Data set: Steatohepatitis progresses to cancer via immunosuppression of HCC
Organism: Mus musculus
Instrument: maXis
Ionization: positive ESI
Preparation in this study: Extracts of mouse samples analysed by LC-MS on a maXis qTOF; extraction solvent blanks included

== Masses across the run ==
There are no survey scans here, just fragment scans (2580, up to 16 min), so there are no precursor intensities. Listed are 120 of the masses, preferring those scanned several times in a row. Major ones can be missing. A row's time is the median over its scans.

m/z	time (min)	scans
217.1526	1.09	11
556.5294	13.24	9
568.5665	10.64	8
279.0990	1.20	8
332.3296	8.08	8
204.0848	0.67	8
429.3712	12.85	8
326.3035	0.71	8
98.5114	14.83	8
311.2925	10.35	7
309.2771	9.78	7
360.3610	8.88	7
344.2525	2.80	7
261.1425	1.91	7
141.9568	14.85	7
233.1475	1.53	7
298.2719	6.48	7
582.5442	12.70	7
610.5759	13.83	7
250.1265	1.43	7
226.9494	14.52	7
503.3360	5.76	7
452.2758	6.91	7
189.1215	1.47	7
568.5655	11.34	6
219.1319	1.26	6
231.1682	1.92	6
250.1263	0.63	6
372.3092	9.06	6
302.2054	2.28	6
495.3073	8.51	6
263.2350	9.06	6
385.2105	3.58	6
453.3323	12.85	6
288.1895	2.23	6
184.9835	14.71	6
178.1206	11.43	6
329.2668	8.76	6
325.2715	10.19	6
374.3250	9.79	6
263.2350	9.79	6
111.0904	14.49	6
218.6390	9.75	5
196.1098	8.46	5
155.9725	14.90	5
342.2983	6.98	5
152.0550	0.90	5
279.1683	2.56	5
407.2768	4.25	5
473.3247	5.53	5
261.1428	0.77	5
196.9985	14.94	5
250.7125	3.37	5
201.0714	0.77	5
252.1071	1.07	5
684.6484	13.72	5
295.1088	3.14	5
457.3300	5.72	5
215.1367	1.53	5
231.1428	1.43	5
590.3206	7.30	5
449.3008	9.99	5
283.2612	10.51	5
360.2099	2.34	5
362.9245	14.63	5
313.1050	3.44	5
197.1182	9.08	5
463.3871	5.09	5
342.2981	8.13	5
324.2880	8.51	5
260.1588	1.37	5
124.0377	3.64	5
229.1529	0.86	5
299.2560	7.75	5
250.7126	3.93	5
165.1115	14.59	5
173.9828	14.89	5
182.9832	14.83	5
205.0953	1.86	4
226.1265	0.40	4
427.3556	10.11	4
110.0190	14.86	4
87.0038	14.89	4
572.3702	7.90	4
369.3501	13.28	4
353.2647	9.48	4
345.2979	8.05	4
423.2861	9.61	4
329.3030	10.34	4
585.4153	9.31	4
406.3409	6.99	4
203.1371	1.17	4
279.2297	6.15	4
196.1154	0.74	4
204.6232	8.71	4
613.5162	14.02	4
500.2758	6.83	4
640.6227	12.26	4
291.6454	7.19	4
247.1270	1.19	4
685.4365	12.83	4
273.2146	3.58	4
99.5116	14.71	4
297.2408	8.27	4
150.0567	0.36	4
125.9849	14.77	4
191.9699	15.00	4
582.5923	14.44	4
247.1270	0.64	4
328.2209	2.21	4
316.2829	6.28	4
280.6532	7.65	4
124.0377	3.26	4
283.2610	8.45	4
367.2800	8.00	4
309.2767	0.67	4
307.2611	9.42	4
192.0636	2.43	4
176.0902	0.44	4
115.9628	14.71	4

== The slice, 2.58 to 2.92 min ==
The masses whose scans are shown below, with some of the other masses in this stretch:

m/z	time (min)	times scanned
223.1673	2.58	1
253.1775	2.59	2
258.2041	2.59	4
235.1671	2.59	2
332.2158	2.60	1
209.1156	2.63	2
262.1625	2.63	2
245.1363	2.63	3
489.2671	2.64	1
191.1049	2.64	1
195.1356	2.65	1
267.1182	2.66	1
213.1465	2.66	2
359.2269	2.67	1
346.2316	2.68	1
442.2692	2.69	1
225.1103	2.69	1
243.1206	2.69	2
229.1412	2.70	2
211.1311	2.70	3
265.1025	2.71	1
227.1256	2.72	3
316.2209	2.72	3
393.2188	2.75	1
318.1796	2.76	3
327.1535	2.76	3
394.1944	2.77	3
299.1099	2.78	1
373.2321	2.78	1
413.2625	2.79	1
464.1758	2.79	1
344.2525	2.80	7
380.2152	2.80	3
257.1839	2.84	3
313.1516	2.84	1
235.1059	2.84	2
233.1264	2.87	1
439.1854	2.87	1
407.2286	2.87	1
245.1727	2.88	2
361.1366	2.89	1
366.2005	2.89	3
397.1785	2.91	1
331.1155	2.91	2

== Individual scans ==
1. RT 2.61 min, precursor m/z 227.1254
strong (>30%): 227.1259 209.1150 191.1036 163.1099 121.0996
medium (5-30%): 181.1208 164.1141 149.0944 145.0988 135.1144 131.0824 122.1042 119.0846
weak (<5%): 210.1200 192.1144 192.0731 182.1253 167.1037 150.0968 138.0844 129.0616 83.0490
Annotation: The ion is C12H19O4+.
Fragment ions: 119.0846 C9H11+ | 121.0996 C9H13+ | 135.1144 C10H15+ (C2H4O4 lost) | 145.0988 C11H13+ | 149.0944 C10H13O+ (C2H6O3 lost) | 163.1099 C11H15O+ (CH2O2 + H2O lost) | 167.1037 C10H15O2+ (C2H4O2 lost) | 181.1208 C11H17O2+ (CH2O2 lost) | 191.1036 C12H15O2+ (2 H2O lost) | 209.1150 C12H17O3+ (H2O lost) | 227.1259 C12H19O4+ precursor

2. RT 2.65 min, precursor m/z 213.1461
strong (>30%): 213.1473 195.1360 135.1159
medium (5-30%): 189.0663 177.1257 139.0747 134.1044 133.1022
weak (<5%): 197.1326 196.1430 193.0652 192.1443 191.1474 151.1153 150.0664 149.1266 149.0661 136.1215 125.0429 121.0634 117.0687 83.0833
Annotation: Ion C12H21O3+, likely [M+H]+ of C12H20O3; structure open.
Fragment ions: 117.0687 C9H9+ | 135.1159 C10H15+ (C2H6O3 lost) | 139.0747 C8H11O2+ (C4H10O lost) | 177.1257 C12H17O+ (2 H2O lost) | 195.1360 C12H19O2+ (H2O lost) | 213.1473 C12H21O3+ precursor
Chance of each structure for C12H20O3 [M+H]+: cucurbic acid, CCC=CCC1C(O)CCC1CC(=O)O, p=0.49 | CCC=CCC1CCC(O)C1CC(=O)O, p=0.04 | CCCCCC12OC(=O)CC1CCC2O, p=0.03 | something else, p=0.44

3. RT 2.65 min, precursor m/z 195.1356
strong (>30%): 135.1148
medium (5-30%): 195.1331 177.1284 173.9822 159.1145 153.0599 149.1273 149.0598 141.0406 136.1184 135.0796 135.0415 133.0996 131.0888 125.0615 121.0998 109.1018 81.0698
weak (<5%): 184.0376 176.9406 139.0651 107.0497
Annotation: Comes out with scan 2, and together they fit one molecule, C12H20O3, as [M+H]+ there and [M+H-H2O]+ here. So this ion is probably C12H19O2+.
Fragment ions: 81.0698 C6H9+ | 107.0497 C7H7O+ (C5H12O lost) | 121.0998 C9H13+ (C3H6O2 lost) | 133.0996 C10H13+ (C2H6O2 lost) | 135.0796 C9H11O+ (C3H8O lost) | 135.1148 C10H15+ (C2H4O2 lost) | 159.1145 C12H15+ (2 H2O lost)
Chance of each structure for C12H18O2 [M+H]+: C=C(C)C1CC=C(C)C(OC(C)=O)C1, p=0.20 | methyl 6-methylidenebicyclo[3.2.2]nonane-1-carboxylate, C=C1CC2(C(=O)OC)CCCC1CC2, p=0.04 | (2,6-dimethyl-6-bicyclo[3.1.1]hept-2-enyl)methyl acetate, CC(=O)OCC1(C)C2CC=C(C)C1C2, p=0.03 | something else, p=0.73

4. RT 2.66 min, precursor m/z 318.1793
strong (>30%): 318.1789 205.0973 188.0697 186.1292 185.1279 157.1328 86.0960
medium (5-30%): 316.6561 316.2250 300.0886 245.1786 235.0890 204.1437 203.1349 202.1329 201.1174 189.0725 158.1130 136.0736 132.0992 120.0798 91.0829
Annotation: [M+H]+ of C17H23N3O3; probably Leu-Trp, CC(C)CC(N)C(=O)NC(Cc1c[nH]c2ccccc12)C(=O)O or a near isomer.
Fragment ions: 86.0960 C5H12N+ | 120.0798 C8H10N+ | 136.0736 C8H10NO+ | 157.1328 C8H17N2O+ | 185.1279 C9H17N2O2+ | 188.0697 C11H10NO2+ | 202.1329 C12H16N3+ | 205.0973 C11H13N2O2+ | 318.1789 C17H24N3O3+ precursor

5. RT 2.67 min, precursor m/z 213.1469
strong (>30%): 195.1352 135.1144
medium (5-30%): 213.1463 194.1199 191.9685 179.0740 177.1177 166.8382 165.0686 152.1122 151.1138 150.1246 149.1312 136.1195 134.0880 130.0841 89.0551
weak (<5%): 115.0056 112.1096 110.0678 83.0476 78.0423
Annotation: Ion C12H21O3+, likely [M+H]+ of C12H20O3; structure open.
Fragment ions: 83.0476 C5H7O+ | 135.1144 C10H15+ (C2H6O3 lost) | 149.1312 C11H17+ (CH2O2 + H2O lost) | 195.1352 C12H19O2+ (H2O lost) | 213.1463 C12H21O3+ precursor
Chance of each structure for C12H20O3 [M+H]+: Dihydrojasmonic Acid, CCCCCC1C(=O)CCC1CC(=O)O, p=0.10 | (5-hydroxy-2-methyl-5-prop-1-en-2-ylcyclohexyl) acetate, C=C(C)C1(O)CCC(C)C(OC(C)=O)C1, p=0.07 | [1-(1-hydroxycyclopentyl)cyclopentyl] acetate, CC(=O)OC1(C2(O)CCCC2)CCCC1, p=0.03 | something else, p=0.80

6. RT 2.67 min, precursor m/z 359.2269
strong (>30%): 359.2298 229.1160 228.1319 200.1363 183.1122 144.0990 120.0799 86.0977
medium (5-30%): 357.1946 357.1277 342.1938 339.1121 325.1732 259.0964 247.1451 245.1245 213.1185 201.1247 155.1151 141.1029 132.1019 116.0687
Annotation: Ion C16H31N4O5+, likely [M+H]+ of C16H30N4O5; structure open.
Fragment ions: 116.0687 C5H10NO2+ | 120.0799 C8H10N+ | 132.1019 C6H14NO2+ | 155.1151 C8H15N2O+ | 183.1122 C9H15N2O2+ | 200.1363 C9H18N3O2+ | 201.1247 C14H17O+ | 213.1185 C5H17N4O5+ | 228.1319 C10H18N3O3+ | 229.1160 C10H17N2O4+ | 359.2298 C16H31N4O5+ precursor

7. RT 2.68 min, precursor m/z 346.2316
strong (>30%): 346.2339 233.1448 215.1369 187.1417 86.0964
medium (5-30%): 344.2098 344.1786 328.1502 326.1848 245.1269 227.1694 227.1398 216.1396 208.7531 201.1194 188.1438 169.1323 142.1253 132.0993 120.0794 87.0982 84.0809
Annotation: Ion C16H32N3O5+, likely [M+H]+ of C16H31N3O5; structure open. A better scan would help confirm this.
Fragment ions: 84.0809 C5H10N+ | 86.0964 C5H12N+ | 120.0794 C8H10N+ | 132.0993 C6H14NO2+ | 169.1323 C9H17N2O+ | 187.1417 C9H19N2O2+ | 215.1369 C10H19N2O3+ | 346.2339 C16H32N3O5+ precursor

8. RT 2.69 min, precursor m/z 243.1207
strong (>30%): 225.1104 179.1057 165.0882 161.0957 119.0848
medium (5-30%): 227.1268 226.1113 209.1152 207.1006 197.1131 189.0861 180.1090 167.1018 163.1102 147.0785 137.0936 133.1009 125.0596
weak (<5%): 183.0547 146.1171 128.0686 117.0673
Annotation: Ion C12H19O5+, likely [M+H]+ of C12H18O5; structure open.
Fragment ions: 119.0848 C9H11+ | 125.0596 C7H9O2+ | 133.1009 C10H13+ | 137.0936 C9H13O+ | 147.0785 C10H11O+ | 161.0957 C11H13O+ | 163.1102 C11H15O+ (CH4O4 lost) | 165.0882 C10H13O2+ (C2H6O3 lost) | 179.1057 C11H15O2+ (CH2O2 + H2O lost) | 207.1006 C12H15O3+ (2 H2O lost) | 225.1104 C12H17O4+ (H2O lost)
Chance of each structure for C12H18O5 [M+H]+: O=C(O)CCC12CCCCC1(O)OC(=O)CC2, p=0.10 | O=C(O)CCC1(CCC(=O)O)CCCCC1=O, p=0.09 | O=C(O)CCCCC1C(=O)CCC1CC(=O)O (in silico), p=0.07 | CC1CCC(CC(=O)O)C(CCC(=O)O)C1=O, p=0.05 | 3-[3-(2-carboxyethyl)-2-oxocyclohexyl]propanoic acid, O=C(O)CCC1CCCC(CCC(=O)O)C1=O, p=0.04 | something else, p=0.65

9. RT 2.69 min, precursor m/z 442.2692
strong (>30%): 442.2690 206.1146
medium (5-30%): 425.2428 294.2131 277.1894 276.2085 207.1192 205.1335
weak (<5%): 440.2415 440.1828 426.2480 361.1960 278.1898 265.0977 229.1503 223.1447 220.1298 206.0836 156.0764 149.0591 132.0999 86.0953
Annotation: Ion C25H36N3O4+, likely [M+H]+ of C25H35N3O4; structure open.
Fragment ions: 86.0953 C5H12N+ | 132.0999 C6H14NO2+ | 149.0591 C9H9O2+ | 156.0764 C6H10N3O2+ | 205.1335 C12H17N2O+ | 206.1146 C12H16NO2+ | 220.1298 C13H18NO2+ | 223.1447 C17H19+ | 277.1894 C16H25N2O2+ | 294.2131 C16H28N3O2+ | 425.2428 C25H33N2O4+ (NH3 lost) | 442.2690 C25H36N3O4+ precursor
Chance of each structure for C25H35N3O4 [M+H]+: NCCCCN(CCCNC(=O)CCc1ccc(O)cc1)C(=O)CCc1ccc(O)cc1 (in silico), p=0.11 | O=C(CCc1ccc(O)cc1)NCCCCNCCCNC(=O)CCc1ccc(O)cc1 (in silico), p=0.05 | something else, p=0.84

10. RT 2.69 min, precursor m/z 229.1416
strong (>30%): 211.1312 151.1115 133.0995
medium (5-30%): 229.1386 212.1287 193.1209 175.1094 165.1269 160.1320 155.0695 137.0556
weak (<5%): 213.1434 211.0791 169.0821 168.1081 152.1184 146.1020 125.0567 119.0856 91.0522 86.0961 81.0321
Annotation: Ion C12H21O4+, likely [M+H]+ of C12H20O4; structure open.
Fragment ions: 133.0995 C10H13+ | 151.1115 C10H15O+ (C2H6O3 lost) | 155.0695 C8H11O3+ (C4H10O lost) | 165.1269 C11H17O+ (CH2O2 + H2O lost) | 175.1094 C12H15O+ (3 H2O lost) | 193.1209 C12H17O2+ (2 H2O lost) | 211.1312 C12H19O3+ (H2O lost)

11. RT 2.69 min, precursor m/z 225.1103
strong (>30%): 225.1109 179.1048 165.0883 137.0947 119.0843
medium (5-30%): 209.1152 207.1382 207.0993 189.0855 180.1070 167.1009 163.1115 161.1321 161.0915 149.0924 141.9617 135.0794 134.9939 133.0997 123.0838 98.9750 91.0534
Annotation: Appears at about the same time as scan 8, and the two masses fit one molecule, C12H18O5, as [M+H]+ there and [M+H-H2O]+ here. The ion is then C12H17O4+.
Fragment ions: 91.0534 C7H7+ | 119.0843 C9H11+ | 133.0997 C10H13+ (C2H4O4 lost) | 135.0794 C9H11O+ (C3H6O3 lost) | 137.0947 C9H13O+ (C3H4O3 lost) | 163.1115 C11H15O+ (CH2O3 lost) | 165.0883 C10H13O2+ (C2H4O2 lost) | 179.1048 C11H15O2+ (CH2O2 lost) | 207.0993 C12H15O3+ (H2O lost) | 225.1109 C12H17O4+ precursor

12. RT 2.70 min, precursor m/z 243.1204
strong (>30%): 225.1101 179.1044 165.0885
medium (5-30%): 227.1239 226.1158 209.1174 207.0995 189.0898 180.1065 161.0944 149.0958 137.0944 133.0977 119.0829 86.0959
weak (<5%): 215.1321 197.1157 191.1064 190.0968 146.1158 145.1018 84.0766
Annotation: Ion C12H19O5+, likely [M+H]+ of C12H18O5; structure open.
Fragment ions: 137.0944 C9H13O+ | 149.0958 C10H13O+ (C2H6O4 lost) | 161.0944 C11H13O+ | 165.0885 C10H13O2+ (C2H6O3 lost) | 179.1044 C11H15O2+ (CH2O2 + H2O lost) | 189.0898 C12H13O2+ (3 H2O lost) | 207.0995 C12H15O3+ (2 H2O lost) | 225.1101 C12H17O4+ (H2O lost)
Chance of each structure for C12H18O5 [M+H]+: O=C(O)CCC12CCCCC1(O)OC(=O)CC2, p=0.10 | O=C(O)CCC1(CCC(=O)O)CCCCC1=O, p=0.09 | O=C(O)CCCCC1C(=O)CCC1CC(=O)O (in silico), p=0.07 | CC1CCC(CC(=O)O)C(CCC(=O)O)C1=O, p=0.05 | 3-[3-(2-carboxyethyl)-2-oxocyclohexyl]propanoic acid, O=C(O)CCC1CCCC(CCC(=O)O)C1=O, p=0.04 | something else, p=0.65

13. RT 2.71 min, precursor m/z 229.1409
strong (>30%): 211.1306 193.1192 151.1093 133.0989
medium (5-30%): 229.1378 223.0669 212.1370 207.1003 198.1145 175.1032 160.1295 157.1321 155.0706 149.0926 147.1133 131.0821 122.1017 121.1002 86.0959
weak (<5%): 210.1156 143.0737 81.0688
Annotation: Tentative composition C12H21O4+. Another ion of the same compound would help confirm this.
Fragment ions: 81.0688 C6H9+ | 121.1002 C9H13+ | 133.0989 C10H13+ | 151.1093 C10H15O+ (C2H6O3 lost) | 193.1192 C12H17O2+ (2 H2O lost) | 211.1306 C12H19O3+ (H2O lost)

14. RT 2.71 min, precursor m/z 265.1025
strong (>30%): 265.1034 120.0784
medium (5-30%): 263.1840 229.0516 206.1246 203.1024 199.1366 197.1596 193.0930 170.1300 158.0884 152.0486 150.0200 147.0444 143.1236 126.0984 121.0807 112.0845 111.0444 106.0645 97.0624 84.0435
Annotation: Comes out with scan 8, and the two masses fit one molecule, C12H18O5, as [M+H]+ there and [M+Na]+ here. So this ion is probably C12H18NaO5+.

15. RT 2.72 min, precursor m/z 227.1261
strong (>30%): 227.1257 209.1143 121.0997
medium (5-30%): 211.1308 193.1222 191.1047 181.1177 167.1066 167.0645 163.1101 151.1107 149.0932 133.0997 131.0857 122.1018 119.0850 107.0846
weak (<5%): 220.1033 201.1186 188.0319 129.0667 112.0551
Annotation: Ion C12H19O4+, likely [M+H]+ of C12H18O4; structure open.
Fragment ions: 107.0846 C8H11+ | 119.0850 C9H11+ | 121.0997 C9H13+ | 131.0857 C10H11+ | 133.0997 C10H13+ (C2H6O4 lost) | 151.1107 C10H15O+ (C2H4O3 lost) | 163.1101 C11H15O+ (CH2O2 + H2O lost) | 167.1066 C10H15O2+ (C2H4O2 lost) | 191.1047 C12H15O2+ (2 H2O lost) | 209.1143 C12H17O3+ (H2O lost) | 227.1257 C12H19O4+ precursor
Chance of each structure for C12H18O4 [M+H]+: 3,7-Dimethyl-2E,6E-decadien-1,10-dioic acid, CC(=CC(=O)O)CCC=C(C)CCC(=O)O, p=0.05 | 12-hydroxyjasmonic acid, O=C(O)CC1CCC(=O)C1CC=CCCO, p=0.03 | something else, p=0.92

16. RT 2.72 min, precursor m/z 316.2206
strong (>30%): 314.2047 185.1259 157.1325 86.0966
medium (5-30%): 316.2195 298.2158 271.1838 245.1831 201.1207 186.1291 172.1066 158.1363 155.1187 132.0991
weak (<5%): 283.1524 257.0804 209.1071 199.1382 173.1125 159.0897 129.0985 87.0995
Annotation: Ion C15H30N3O4+, likely [M+H]+ of C15H29N3O4; structure open.
Fragment ions: 86.0966 C5H12N+ | 157.1325 C8H17N2O+ | 159.0897 C10H11N2+ | 172.1066 C7H14N3O2+ | 185.1259 C9H17N2O2+ | 201.1207 C9H17N2O3+ | 245.1831 C12H25N2O3+ (C3H5NO lost) | 316.2195 C15H30N3O4+ precursor
Chance of each structure for C15H29N3O4 [M+H]+: Ala-Leu-Leu, CC(C)CC(NC(=O)C(CC(C)C)NC(=O)C(C)N)C(=O)O, p=0.06 | Ala-Ile-Ile, CCC(C)C(NC(=O)C(NC(=O)C(C)N)C(C)CC)C(=O)O, p=0.04 | Ala-Leu-Ile, CCC(C)C(NC(=O)C(CC(C)C)NC(=O)C(C)N)C(=O)O, p=0.03 | Ala-Ile-Leu, CCC(C)C(NC(=O)C(C)N)C(=O)NC(CC(C)C)C(=O)O, p=0.03 | something else, p=0.84

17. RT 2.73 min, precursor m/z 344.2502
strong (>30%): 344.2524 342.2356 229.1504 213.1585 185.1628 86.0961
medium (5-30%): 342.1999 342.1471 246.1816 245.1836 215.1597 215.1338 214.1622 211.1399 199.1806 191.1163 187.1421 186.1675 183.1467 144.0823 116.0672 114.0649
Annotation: Ion C17H34N3O4+, likely [M+H]+ of C17H33N3O4; structure open.
Fragment ions: 86.0961 C5H12N+ | 114.0649 C4H8N3O+ | 183.1467 C10H19N2O+ | 185.1628 C10H21N2O+ | 187.1421 C9H19N2O2+ | 199.1806 C11H23N2O+ | 213.1585 C11H21N2O2+ | 245.1836 C12H25N2O3+ (C5H9NO lost) | 246.1816 C16H24NO+ | 344.2524 C17H34N3O4+ precursor

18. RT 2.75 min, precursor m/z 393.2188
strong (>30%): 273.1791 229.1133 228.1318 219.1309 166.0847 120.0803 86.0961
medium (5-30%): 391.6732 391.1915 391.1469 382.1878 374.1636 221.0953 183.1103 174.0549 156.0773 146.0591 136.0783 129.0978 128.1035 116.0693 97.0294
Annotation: Small ions: 120.0803 C8H10N+, 116.0693 C5H10NO2+, 86.0961 C5H12N+. No formula scored well. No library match.

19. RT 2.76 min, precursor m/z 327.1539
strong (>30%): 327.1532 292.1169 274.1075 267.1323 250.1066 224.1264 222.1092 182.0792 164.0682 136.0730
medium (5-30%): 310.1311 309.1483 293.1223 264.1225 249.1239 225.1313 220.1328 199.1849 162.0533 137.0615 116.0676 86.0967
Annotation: The ion is C15H23N2O6+.
Fragment ions: 86.0967 C5H12N+ | 162.0533 C9H8NO2+ | 164.0682 C9H10NO2+ | 182.0792 C9H12NO3+ | 220.1328 C13H18NO2+ | 222.1092 C12H16NO3+ | 224.1264 C12H18NO3+ | 250.1066 C13H16NO4+ (C2H7NO2 lost) | 264.1225 C14H18NO4+ (CH5NO2 lost) | 267.1323 C13H19N2O4+ (C2H4O2 lost) | 274.1075 C15H16NO4+ (2 H2O + NH3 lost) | 292.1169 C15H18NO5+ (H2O + NH3 lost) | 327.1532 C15H23N2O6+ precursor

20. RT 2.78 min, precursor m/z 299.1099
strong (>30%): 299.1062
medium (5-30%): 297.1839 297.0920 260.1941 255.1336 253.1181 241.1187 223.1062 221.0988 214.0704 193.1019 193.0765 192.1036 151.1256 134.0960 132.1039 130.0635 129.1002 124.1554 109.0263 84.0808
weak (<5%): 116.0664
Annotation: Small ions: 134.0960 C9H12N+, 84.0808 C5H10N+. No formula scored well. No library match.

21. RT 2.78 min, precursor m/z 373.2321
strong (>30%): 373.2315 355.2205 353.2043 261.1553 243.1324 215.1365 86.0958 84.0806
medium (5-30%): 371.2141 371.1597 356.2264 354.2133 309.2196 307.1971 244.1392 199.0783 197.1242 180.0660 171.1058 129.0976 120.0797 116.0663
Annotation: Mass differences fit H2O to 355.2205. Tentative formulas, best first: C18H33N2O6+, score 0.58. If right, neutral C18H32N2O6, [M+H]+. Assuming C18H33N2O6+: fragments: 355.2205 C18H31N2O5+, 307.1971 C17H27N2O3+, 243.1324 C11H19N2O4+, 215.1365 C10H19N2O3+, 120.0797 C8H10N+, 86.0958 C5H12N+, 84.0806 C5H10N+. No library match.

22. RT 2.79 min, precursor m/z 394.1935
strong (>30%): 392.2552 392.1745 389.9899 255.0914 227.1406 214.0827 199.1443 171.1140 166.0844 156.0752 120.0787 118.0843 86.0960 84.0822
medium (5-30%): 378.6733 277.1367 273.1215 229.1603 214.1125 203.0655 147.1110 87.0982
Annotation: Small ions: 118.0843 C5H12NO2+, 86.0960 C5H12N+. No formula scored well. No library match.

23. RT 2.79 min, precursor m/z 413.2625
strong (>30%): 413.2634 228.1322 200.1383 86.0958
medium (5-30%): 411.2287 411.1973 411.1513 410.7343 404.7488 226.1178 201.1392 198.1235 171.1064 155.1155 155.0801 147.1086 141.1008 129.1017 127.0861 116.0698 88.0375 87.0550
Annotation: Small ions: 116.0698 C5H10NO2+, 88.0375 C3H6NO2+, 87.0550 C3H7N2O+, 86.0958 C5H12N+. Tentative formulas, best first: C21H37N2O6+, score 0.26. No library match.

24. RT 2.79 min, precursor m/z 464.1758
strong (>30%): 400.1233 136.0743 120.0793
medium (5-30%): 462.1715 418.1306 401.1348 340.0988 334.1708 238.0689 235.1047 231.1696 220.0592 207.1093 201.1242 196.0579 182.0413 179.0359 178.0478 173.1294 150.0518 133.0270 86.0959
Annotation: Mass differences fit C2H6O to 418.1306. Small ions: 86.0959 C5H12N+. No formula scored well. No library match.

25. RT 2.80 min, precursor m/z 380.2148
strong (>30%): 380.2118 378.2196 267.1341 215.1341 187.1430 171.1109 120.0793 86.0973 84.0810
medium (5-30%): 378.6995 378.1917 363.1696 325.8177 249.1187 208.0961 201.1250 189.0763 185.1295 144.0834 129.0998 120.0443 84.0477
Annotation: Ion C19H30N3O5+, likely [M+H]+ of C19H29N3O5; structure open. A better scan would help confirm this.
Fragment ions: 84.0810 C5H10N+ | 120.0443 C7H6NO+ | 120.0793 C8H10N+ | 129.0998 C6H13N2O+ | 171.1109 C8H15N2O2+ | 185.1295 C14H17+ | 187.1430 C9H19N2O2+ | 201.1250 C14H17O+ | 208.0961 C11H14NO3+ | 380.2118 C19H30N3O5+ precursor
Chance of each structure for C19H29N3O5 [M+H]+: Thr-Ile-Phe, CCC(C)C(NC(=O)C(N)C(C)O)C(=O)NC(Cc1ccccc1)C(=O)O, p=0.11 | Thr-Leu-Phe, CC(C)CC(NC(=O)C(N)C(C)O)C(=O)NC(Cc1ccccc1)C(=O)O, p=0.06 | Leu-Thr-Phe, CC(C)CC(N)C(=O)NC(C(=O)NC(Cc1ccccc1)C(=O)O)C(C)O, p=0.04 | something else, p=0.79

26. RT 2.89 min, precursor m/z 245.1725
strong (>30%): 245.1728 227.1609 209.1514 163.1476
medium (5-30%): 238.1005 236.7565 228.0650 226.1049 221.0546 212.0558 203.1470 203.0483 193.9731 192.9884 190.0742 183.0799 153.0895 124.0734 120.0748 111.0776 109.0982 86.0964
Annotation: Mass differences fit H2O to 227.1609, 2 H2O to 209.1514. Small ions: 86.0964 C5H12N+. No formula scored well. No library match.

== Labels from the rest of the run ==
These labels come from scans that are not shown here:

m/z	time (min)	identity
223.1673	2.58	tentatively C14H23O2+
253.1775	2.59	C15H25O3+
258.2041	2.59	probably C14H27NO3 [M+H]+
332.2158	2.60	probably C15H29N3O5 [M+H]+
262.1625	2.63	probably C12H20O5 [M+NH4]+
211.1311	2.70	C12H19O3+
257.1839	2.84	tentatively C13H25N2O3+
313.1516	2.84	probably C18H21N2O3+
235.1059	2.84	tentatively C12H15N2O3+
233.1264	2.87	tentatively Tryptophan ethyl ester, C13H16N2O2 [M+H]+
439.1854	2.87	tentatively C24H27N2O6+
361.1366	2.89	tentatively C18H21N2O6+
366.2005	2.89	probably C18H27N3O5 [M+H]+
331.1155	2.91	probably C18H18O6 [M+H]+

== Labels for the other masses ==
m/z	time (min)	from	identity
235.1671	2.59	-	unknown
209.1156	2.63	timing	probably [M+H-2H2O]+ of the molecule that gives 262.1625 (C12H20O5)
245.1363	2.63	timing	probably [M+H]+ of the molecule that gives 262.1625 (C12H20O5)
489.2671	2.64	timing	probably [2M+H]+ of the molecule that gives 262.1625 (C12H20O5)
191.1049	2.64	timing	probably [M+H-2H2O]+ of the molecule that gives 227.1256 (C12H18O4)
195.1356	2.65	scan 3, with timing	probably [M+H-H2O]+ of the molecule that gives 213.1465 (C12H20O3)
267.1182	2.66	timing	probably [M+Na]+ of the molecule that gives 262.1625 (C12H20O5)
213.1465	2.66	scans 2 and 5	probably C12H20O3 [M+H]+
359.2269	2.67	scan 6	probably C16H30N4O5 [M+H]+
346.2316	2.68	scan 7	probably C16H31N3O5 [M+H]+
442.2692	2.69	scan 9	probably C25H35N3O4 [M+H]+
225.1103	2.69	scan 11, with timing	probably [M+H-H2O]+ of the molecule that gives 243.1206 (C12H18O5)
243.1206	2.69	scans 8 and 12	probably C12H18O5 [M+H]+
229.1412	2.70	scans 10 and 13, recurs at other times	probably C12H20O4 [M+H]+ (perhaps background, or a peak's tail)
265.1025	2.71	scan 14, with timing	probably [M+Na]+ of the molecule that gives 243.1206 (C12H18O5)
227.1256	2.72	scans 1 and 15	probably C12H18O4 [M+H]+
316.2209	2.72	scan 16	probably C15H29N3O4 [M+H]+
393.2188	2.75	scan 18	unknown
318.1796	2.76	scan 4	likely Leu-Trp or an isomer, C17H23N3O3 [M+H]+
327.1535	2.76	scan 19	C15H23N2O6+
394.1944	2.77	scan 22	unknown
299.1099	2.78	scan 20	unknown
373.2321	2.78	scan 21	unknown
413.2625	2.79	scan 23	unknown
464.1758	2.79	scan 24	unknown
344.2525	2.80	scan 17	probably C17H33N3O4 [M+H]+
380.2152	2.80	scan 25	probably C19H29N3O5 [M+H]+
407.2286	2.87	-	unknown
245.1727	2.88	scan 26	unknown
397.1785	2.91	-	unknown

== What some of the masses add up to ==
- At 2.63 min, 5 masses probably come from one molecule, C12H20O5: 262.1625 [M+NH4]+, 245.1363 [M+H]+, 267.1182 [M+Na]+, 209.1156 [M+H-2H2O]+ and 489.2671 [2M+H]+.
- At 2.66 min, 2 masses probably come from one molecule, C12H20O3: 213.1465 [M+H]+ and 195.1356 [M+H-H2O]+.
- At 2.69 min, 3 masses probably come from one molecule, C12H18O5: 243.1206 [M+H]+, 265.1025 [M+Na]+ and 225.1103 [M+H-H2O]+.
- At 2.72 min, 2 masses probably come from one molecule, C12H18O4: 227.1256 [M+H]+ and 191.1049 [M+H-2H2O]+.